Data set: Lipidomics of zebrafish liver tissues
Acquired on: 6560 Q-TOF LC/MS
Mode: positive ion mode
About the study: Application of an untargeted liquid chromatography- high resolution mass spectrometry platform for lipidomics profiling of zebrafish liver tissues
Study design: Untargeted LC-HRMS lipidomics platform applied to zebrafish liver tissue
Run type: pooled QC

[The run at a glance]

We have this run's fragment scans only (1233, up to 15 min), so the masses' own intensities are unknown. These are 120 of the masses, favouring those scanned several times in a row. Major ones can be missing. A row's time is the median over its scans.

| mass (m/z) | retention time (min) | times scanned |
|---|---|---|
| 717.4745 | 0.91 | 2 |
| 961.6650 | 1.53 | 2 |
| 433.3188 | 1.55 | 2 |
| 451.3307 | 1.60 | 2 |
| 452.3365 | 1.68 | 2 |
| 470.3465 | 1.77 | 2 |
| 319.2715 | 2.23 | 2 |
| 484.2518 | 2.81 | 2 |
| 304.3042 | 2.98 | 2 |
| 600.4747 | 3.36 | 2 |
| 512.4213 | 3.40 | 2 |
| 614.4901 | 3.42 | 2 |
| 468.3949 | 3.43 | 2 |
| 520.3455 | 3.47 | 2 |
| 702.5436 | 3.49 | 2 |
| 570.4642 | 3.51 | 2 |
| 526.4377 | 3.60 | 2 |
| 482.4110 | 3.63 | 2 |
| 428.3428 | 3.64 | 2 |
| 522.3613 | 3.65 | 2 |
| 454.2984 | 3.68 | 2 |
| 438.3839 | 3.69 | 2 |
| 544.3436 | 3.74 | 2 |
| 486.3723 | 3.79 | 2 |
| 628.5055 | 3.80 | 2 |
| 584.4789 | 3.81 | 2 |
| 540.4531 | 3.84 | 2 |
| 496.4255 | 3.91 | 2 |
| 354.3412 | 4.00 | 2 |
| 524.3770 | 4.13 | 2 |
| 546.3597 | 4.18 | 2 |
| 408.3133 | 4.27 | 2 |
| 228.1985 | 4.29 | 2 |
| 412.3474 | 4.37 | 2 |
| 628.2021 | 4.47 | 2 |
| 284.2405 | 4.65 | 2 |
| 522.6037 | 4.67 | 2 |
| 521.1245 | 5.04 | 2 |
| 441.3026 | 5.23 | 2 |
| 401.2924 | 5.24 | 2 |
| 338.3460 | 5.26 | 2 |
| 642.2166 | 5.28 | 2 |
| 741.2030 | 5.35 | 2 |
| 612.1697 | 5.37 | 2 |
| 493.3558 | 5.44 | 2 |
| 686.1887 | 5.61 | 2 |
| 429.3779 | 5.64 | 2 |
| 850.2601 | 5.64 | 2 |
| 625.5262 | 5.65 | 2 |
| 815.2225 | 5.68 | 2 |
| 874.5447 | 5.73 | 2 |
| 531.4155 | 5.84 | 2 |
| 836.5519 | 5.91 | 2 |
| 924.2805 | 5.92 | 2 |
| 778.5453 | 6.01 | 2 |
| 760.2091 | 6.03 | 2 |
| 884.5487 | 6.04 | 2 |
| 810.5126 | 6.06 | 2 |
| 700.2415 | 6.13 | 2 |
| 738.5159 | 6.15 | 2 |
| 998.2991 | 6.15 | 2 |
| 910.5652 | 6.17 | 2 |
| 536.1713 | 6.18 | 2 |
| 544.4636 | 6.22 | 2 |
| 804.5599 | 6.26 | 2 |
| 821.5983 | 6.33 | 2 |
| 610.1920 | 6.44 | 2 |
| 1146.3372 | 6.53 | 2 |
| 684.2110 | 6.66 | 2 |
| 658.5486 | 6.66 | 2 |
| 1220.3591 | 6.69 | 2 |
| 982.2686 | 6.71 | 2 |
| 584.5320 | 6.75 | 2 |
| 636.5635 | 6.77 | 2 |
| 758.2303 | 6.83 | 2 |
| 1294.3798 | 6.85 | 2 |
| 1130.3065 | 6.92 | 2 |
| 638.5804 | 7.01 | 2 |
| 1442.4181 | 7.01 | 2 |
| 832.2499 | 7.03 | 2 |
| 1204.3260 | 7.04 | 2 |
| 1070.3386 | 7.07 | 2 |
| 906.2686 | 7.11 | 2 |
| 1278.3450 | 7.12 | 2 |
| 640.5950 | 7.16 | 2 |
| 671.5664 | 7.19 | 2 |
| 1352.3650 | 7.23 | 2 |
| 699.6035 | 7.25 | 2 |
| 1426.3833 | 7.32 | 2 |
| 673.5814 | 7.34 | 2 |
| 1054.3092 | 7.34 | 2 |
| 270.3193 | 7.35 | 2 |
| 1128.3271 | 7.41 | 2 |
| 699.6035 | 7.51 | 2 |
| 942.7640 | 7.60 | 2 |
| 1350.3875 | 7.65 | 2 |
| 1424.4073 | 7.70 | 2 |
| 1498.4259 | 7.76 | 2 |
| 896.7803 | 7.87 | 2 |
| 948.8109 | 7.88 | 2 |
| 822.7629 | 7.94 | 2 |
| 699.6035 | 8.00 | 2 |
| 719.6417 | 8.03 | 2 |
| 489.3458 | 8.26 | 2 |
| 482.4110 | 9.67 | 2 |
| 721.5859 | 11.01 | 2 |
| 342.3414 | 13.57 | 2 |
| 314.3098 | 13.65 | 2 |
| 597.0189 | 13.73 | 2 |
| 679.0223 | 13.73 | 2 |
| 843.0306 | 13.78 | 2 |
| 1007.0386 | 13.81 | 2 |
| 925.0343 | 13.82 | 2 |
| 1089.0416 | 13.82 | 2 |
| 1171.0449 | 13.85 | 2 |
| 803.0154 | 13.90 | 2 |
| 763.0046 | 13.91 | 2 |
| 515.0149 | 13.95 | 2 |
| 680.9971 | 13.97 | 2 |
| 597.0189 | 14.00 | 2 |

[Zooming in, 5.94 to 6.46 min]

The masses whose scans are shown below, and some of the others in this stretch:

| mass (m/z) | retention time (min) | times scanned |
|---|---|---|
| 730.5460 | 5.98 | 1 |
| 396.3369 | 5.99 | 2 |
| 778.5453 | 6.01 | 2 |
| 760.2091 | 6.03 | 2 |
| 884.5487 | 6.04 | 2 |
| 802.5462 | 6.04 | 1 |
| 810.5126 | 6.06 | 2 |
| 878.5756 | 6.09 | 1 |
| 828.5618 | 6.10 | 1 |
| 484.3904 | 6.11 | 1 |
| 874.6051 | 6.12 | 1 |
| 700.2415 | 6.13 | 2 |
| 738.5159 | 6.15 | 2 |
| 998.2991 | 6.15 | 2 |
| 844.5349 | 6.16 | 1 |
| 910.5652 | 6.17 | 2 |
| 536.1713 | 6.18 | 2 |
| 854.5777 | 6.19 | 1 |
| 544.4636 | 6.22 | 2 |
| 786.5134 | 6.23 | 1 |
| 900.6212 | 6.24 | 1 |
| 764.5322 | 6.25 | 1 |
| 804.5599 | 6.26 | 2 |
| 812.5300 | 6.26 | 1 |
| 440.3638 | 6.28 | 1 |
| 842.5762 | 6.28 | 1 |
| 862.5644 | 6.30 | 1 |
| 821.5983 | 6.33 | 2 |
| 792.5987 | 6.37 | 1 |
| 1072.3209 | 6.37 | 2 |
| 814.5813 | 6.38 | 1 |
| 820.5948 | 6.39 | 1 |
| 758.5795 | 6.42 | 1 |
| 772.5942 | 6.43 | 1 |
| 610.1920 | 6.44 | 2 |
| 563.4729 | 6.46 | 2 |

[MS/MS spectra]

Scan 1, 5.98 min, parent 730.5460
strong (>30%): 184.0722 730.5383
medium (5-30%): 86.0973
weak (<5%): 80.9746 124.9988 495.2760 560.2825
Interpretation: Lipid: PC 32:2 (C40H76NO8P, [M+H]+).
Fragment ions:
  730.5383 C40H77NO8P+ precursor
  184.0722 C5H15NO4P+
  124.9988 C2H6O4P+
  86.0973 C5H12N+

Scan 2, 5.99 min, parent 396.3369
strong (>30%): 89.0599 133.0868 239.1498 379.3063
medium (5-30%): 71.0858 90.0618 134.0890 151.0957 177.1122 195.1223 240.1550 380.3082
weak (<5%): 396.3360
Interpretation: Tentatively 2-[2-[2-[2-(2-decoxyethoxy)ethoxy]ethoxy]ethoxy]ethanol, CCCCCCCCCCOCCOCCOCCOCCOCCO or a related isomer (C20H42O6, [M+NH4]+).
Fragment ions:
  396.3360 C20H46NO6+ precursor
  379.3063 C20H43O6+ (loss of NH3)
  239.1498 C10H23O6+ (loss of C10H23N)
  195.1223 C8H19O5+
  177.1122 C8H17O4+
  151.0957 C6H15O4+
  133.0868 C6H13O3+
  89.0599 C4H9O2+
  71.0858 C5H11+
Chance of each structure for C20H42O6 [M+NH4]+:
  0.34 2-[2-[2-[2-(2-decoxyethoxy)ethoxy]ethoxy]ethoxy]ethanol, CCCCCCCCCCOCCOCCOCCOCCOCCO
  0.06 CCCCC(C)CCCCOCCOCCOCCOCCOCCO
  0.04 CCCCCC(CCC)COCCOCCOCCOCCOCCO
  0.56 not listed

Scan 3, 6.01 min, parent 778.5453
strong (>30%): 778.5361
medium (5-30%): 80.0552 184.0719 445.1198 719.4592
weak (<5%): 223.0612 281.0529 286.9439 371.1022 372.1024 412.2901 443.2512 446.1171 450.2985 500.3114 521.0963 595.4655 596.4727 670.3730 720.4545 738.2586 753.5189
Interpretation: Likely the lipid PC 36:6 (C44H76NO8P, [M+H]+).
Fragment ions:
  778.5361 C44H77NO8P+ precursor
  720.4545 C40H67NO8P+ (loss of C4H10)
  719.4592 C41H68O8P+ (loss of C3H9N)
  500.3114 C26H47NO6P+
  450.2985 C22H45NO6P+
  371.1022 C20H20O5P+
  223.0612 C11H11O5+
  184.0719 C5H15NO4P+

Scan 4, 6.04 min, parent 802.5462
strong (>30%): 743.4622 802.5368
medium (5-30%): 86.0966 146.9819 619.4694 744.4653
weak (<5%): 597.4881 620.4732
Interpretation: Ion C44H78NNaO8P+, likely [M+Na]+ of C44H78NO8P; structure open.
Fragment ions:
  802.5368 C44H78NNaO8P+ precursor
  743.4622 C41H69NaO8P+ (loss of C3H9N)
  146.9819 C2H5NaO4P+
  86.0966 C5H12N+

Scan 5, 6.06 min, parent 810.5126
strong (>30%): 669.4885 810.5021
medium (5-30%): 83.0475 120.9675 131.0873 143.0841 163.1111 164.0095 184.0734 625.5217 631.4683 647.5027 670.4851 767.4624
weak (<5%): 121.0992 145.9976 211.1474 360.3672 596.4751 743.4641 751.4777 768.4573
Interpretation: Ion formula C45H74NNaO8P+; adduct and structure open. Class: Glycerophospholipids.
Fragment ions:
  810.5021 C45H74NNaO8P+ precursor
  768.4573 C42H68NNaO8P+ (loss of C3H6)
  767.4624 C43H69NaO8P+ (loss of C2H5N)
  670.4851 C44H64NO4+
  596.4751 C33H68NNaO4P+
  211.1474 C16H19+
  163.1111 C11H15O+
  145.9976 C2H6NNaO3P+
  120.9675 C2H2O4P+
  83.0475 C3H8NaO+

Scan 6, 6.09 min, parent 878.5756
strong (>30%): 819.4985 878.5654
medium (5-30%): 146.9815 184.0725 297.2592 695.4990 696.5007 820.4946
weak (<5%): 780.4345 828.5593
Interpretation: Best ion formula, uncertain: C50H82NNaO8P+.
Fragment ions:
  878.5654 C50H82NNaO8P+ precursor
  297.2592 C22H33+
  146.9815 C2H5NaO4P+

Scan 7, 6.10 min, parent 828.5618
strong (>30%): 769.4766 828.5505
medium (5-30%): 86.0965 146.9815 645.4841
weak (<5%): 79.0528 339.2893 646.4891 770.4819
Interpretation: Ion C46H80NNaO8P+, likely [M+Na]+ of C46H80NO8P; structure open.
Fragment ions:
  828.5505 C46H80NNaO8P+ precursor
  769.4766 C43H71NaO8P+ (loss of C3H9N)
  339.2893 C21H39O3+
  146.9815 C2H5NaO4P+
  86.0965 C5H12N+

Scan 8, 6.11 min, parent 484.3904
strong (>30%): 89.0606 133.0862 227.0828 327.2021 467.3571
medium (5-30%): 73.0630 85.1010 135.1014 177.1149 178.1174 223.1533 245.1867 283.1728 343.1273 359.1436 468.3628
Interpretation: Tentatively CCCCCCCCCCOCCOCCOCCOCCOCCOCCOCCO or a related isomer (C24H50O8, [M+NH4]+).
Fragment ions:
  467.3571 C24H51O8+ (loss of NH3)
  327.2021 C14H31O8+ (loss of C10H23N)
  223.1533 C10H23O5+
  177.1149 C11H15NO+•
  135.1014 C6H15O3+
  133.0862 C6H13O3+
  89.0606 C4H9O2+
  85.1010 C6H13+
Chance of each structure for C24H50O8 [M+NH4]+:
  0.28 CCCCCCCCCCOCCOCCOCCOCCOCCOCCOCCO
  0.06 CCCCCC(CCC)COCCOCCOCCOCCOCCOCCOCCO
  0.03 CC(C)CCCCCCCOCCOCCOCCOCCOCCOCCOCCO
  0.63 not listed

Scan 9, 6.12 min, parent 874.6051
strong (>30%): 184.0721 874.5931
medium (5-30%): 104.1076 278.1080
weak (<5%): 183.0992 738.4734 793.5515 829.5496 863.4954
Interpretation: Likely the lipid PC 42:8;O (C50H84NO9P, [M+H]+).
Fragment ions:
  874.5931 C50H85NO9P+ precursor
  793.5515 C49H78O6P+
  738.4734 C40H69NO9P+ (loss of C10H16)
  184.0721 C5H15NO4P+
  104.1076 C5H14NO+

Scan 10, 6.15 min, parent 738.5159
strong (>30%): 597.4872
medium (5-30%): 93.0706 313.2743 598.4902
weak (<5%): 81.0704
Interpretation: Lipid: PE 36:5 (C41H72NO8P, [M+H]+).
Fragment ions:
  597.4872 C39H65O4+ (loss of C2H8NO4P)
  313.2743 C19H37O3+
  93.0706 C7H9+
  81.0704 C6H9+

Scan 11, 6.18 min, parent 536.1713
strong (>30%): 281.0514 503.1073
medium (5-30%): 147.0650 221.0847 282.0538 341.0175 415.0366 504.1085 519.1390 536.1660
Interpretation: Likely siloxane background ion.

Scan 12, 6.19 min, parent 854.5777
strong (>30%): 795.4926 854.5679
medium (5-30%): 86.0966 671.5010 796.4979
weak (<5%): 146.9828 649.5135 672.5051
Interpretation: Ion C48H82NNaO8P+, likely [M+Na]+ of C48H82NO8P; structure open.
Fragment ions:
  854.5679 C48H82NNaO8P+ precursor
  795.4926 C45H73NaO8P+ (loss of C3H9N)
  86.0966 C5H12N+

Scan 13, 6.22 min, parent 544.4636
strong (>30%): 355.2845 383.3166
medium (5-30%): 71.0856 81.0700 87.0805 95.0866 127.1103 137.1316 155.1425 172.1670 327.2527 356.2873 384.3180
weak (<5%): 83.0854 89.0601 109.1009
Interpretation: Ion C31H62NO6+, likely [M+NH4]+ of C31H58O6; structure open. Class: Glycerolipids.
Fragment ions:
  383.3166 C23H43O4+ (loss of C8H19NO2)
  355.2845 C21H39O4+ (loss of C10H23NO2)
  327.2527 C19H35O4+
  155.1425 C10H19O+
  137.1316 C10H17+
  109.1009 C8H13+
  87.0805 C5H11O+
  83.0854 C6H11+
  81.0700 C6H9+
  71.0856 C5H11+

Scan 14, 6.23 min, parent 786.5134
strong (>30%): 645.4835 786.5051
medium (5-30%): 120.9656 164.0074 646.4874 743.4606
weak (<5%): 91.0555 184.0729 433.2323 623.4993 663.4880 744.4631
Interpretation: Tentatively the lipid PE 38:6 (C43H74NO8P, [M+Na]+).
Fragment ions:
  786.5051 C43H74NNaO8P+ precursor
  743.4606 C41H69NaO8P+ (loss of C2H5N)
  663.4880 C41H69NaO3P+ (loss of C2H5NO5)
  645.4835 C41H66NaO4+ (loss of C2H8NO4P)
  164.0074 C2H8NNaO4P+

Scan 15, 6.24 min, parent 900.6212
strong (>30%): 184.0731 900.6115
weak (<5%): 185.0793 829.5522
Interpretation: Tentatively the lipid PC 44:8;O2 (C52H88NO10P, [M+H-H2O]+).
Fragment ions:
  900.6115 C52H87NO9P+ precursor
  829.5522 C52H78O6P+
  184.0731 C5H15NO4P+

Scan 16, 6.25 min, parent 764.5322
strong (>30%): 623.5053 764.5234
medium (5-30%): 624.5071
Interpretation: Elutes with scan 14, and together they fit one molecule, C43H74NO8P, as [M+Na]+ there and [M+H]+ here. So this ion is probably C43H75NO8P+.
Fragment ions:
  764.5234 C43H75NO8P+ precursor
  623.5053 C41H67O4+ (loss of C2H8NO4P)

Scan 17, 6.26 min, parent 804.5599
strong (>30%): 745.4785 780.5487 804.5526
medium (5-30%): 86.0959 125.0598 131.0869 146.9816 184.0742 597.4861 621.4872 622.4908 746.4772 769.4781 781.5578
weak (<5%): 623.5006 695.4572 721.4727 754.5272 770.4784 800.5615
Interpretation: Likely the lipid PC 36:4 (C44H80NO8P, [M+Na]+).
Fragment ions:
  804.5526 C44H80NNaO8P+ precursor
  746.4772 C40H70NNaO8P+ (loss of C4H10)
  745.4785 C41H71NaO8P+ (loss of C3H9N)
  721.4727 C39H71NaO8P+ (loss of C5H9N)
  695.4572 C37H69NaO8P+ (loss of C7H11N)
  146.9816 C2H5NaO4P+
  125.0598 C7H9O2+
  86.0959 C5H12N+

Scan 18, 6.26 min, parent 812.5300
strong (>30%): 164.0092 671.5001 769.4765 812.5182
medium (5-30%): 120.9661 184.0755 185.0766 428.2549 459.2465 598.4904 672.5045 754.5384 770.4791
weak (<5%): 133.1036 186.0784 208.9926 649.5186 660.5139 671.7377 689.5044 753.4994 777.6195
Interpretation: Likely the lipid PE 40:7 (C45H76NO8P, [M+Na]+).
Fragment ions:
  812.5182 C45H76NNaO8P+ precursor
  769.4765 C43H71NaO8P+ (loss of C2H5N)
  689.5044 C43H71NaO3P+ (loss of C2H5NO5)
  671.5001 C43H68NaO4+ (loss of C2H8NO4P)
  598.4904 C33H70NNaO4P+
  459.2465 C21H41NaO7P+
  184.0755 C12H10NO+
  164.0092 C2H8NNaO4P+

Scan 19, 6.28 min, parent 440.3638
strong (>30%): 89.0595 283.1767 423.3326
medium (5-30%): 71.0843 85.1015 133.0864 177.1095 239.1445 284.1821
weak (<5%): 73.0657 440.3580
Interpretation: Ion formula C22H50NO7+; adduct and structure open. Class: Organooxygen compounds. May be an in-source fragment.
Fragment ions:
  440.3580 C22H50NO7+ precursor
  423.3326 C22H47O7+ (loss of NH3)
  283.1767 C12H27O7+ (loss of C10H23N)
  133.0864 C6H13O3+
  89.0595 C4H9O2+
  85.1015 C6H13+
  73.0657 C4H9O+

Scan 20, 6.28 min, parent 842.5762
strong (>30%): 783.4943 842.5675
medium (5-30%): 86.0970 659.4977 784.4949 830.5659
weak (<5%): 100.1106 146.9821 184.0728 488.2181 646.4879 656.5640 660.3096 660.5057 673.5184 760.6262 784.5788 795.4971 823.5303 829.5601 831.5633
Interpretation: Ion C47H82NNaO8P+, likely [M+Na]+ of C47H82NO8P; structure open.
Fragment ions:
  842.5675 C47H82NNaO8P+ precursor
  829.5601 C46H81NNaO8P+•
  783.4943 C44H73NaO8P+ (loss of C3H9N)
  488.2181 C24H36NNaO6P+
  146.9821 C2H5NaO4P+
  86.0970 C5H12N+

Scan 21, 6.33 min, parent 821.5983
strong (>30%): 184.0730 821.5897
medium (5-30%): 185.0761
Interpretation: Best ion formula, uncertain: C47H83NO8P+.

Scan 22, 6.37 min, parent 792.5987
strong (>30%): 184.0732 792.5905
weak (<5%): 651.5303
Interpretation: [M+H]+ of PC O-38:6, C46H82NO7P (rule-based lipid annotation). Sum composition; the individual chains are not resolved.
Fragment ions:
  792.5905 C46H83NO7P+ precursor
  184.0732 C5H15NO4P+

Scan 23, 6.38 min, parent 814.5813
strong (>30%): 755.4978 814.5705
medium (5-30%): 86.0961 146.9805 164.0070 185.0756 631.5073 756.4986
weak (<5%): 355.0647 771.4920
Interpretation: Comes out with scan 22, and together they fit one molecule, C46H82NO7P, as [M+H]+ there and [M+Na]+ here. Likely the lipid PC O-38:6 (C46H82NO7P, [M+Na]+).
Fragment ions:
  814.5705 C46H82NNaO7P+ precursor
  755.4978 C43H73NaO7P+ (loss of C3H9N)
  164.0070 C2H8NNaO4P+
  146.9805 C2H5NaO4P+
  86.0961 C5H12N+

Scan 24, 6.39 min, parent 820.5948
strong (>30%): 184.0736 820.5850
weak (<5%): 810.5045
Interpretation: Best ion formula, uncertain: C47H83NO8P+. Class: Glycerophospholipids.
Fragment ions:
  820.5850 C47H83NO8P+ precursor
  184.0736 C5H15NO4P+

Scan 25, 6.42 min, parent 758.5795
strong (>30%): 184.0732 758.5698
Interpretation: Likely the lipid PC 34:2 (C42H80NO8P, [M+H]+).
Fragment ions:
  758.5698 C42H81NO8P+ precursor
  184.0732 C5H15NO4P+

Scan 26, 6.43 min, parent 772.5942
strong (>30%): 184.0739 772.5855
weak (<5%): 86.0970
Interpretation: Ion formula C43H83NO8P+; adduct and structure open.
Fragment ions:
  772.5855 C43H83NO8P+ precursor
  184.0739 C5H15NO4P+
  86.0970 C5H12N+

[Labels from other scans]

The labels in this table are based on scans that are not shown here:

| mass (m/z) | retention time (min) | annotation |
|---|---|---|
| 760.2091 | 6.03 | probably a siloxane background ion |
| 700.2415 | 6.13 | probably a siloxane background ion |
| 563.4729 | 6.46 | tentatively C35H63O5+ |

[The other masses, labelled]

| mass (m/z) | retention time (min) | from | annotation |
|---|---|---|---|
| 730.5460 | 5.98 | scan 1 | PC 32:2, C40H76NO8P [M+H]+ |
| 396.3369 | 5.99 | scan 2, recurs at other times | tentatively 2-[2-[2-[2-(2-decoxyethoxy)ethoxy]ethoxy]ethoxy]ethanol or an isomer, C20H42O6 [M+NH4]+, usually a lab contaminant (perhaps background, or a peak's tail) |
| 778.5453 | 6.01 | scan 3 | likely PC 36:6, C44H76NO8P [M+H]+ |
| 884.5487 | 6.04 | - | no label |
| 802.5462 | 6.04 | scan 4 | probably C44H78NO8P [M+Na]+ |
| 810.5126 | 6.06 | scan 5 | C45H74NNaO8P+ |
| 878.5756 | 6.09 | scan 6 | tentatively C50H82NNaO8P+ |
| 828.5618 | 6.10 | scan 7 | probably C46H80NO8P [M+Na]+ |
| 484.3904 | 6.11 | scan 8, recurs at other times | tentatively CCCCCCCCCCOCCOCCOCCOCCOCCOCCOCCO or an isomer, C24H50O8 [M+NH4]+, usually a lab contaminant (perhaps background, or a peak's tail) |
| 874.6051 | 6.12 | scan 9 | likely PC 42:8;O, C50H84NO9P [M+H]+ |
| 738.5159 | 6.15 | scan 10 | PE 36:5, C41H72NO8P [M+H]+ |
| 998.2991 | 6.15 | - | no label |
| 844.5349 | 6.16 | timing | probably [M+K]+ of the molecule that gives 828.5618 (C46H80NO8P) |
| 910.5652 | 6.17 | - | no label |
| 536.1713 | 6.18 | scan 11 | probably a siloxane background ion |
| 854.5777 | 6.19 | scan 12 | probably C48H82NO8P [M+Na]+ |
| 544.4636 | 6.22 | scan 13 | probably C31H58O6 [M+NH4]+ |
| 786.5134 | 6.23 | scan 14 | tentatively PE 38:6, C43H74NO8P [M+Na]+ |
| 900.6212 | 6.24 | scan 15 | tentatively PC 44:8;O2, C52H88NO10P [M+H-H2O]+ |
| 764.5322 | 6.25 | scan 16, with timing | probably [M+H]+ of the molecule that gives 786.5134 (tentatively PE 38:6) |
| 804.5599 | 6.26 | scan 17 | likely PC 36:4, C44H80NO8P [M+Na]+ |
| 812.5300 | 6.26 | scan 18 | likely PE 40:7, C45H76NO8P [M+Na]+ |
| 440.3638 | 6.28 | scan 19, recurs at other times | C22H50NO7+ (perhaps background, or a peak's tail) |
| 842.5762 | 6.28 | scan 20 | probably C47H82NO8P [M+Na]+ |
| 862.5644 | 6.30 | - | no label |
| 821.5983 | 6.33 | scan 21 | perhaps an isotope peak of C47H83NO8P+ |
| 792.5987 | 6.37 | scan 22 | PC O-38:6, C46H82NO7P [M+H]+ |
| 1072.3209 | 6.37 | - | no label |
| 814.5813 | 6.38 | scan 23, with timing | probably [M+Na]+ of the molecule that gives 792.5987 (PC O-38:6) |
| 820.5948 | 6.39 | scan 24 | tentatively C47H83NO8P+ |
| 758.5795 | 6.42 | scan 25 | likely PC 34:2, C42H80NO8P [M+H]+ |
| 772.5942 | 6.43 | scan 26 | C43H83NO8P+ |
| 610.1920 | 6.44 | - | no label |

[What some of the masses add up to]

- At 6.10 min, 2 masses probably come from one molecule, C46H80NO8P: 828.5618 [M+Na]+ and 844.5349 [M+K]+.
- At 6.23 min, 2 masses probably come from one molecule, tentatively PE 38:6 (C43H74NO8P): 786.5134 [M+Na]+ and 764.5322 [M+H]+.
- At 6.37 min, 2 masses probably come from one molecule, PC O-38:6 (C46H82NO7P): 792.5987 [M+H]+ and 814.5813 [M+Na]+.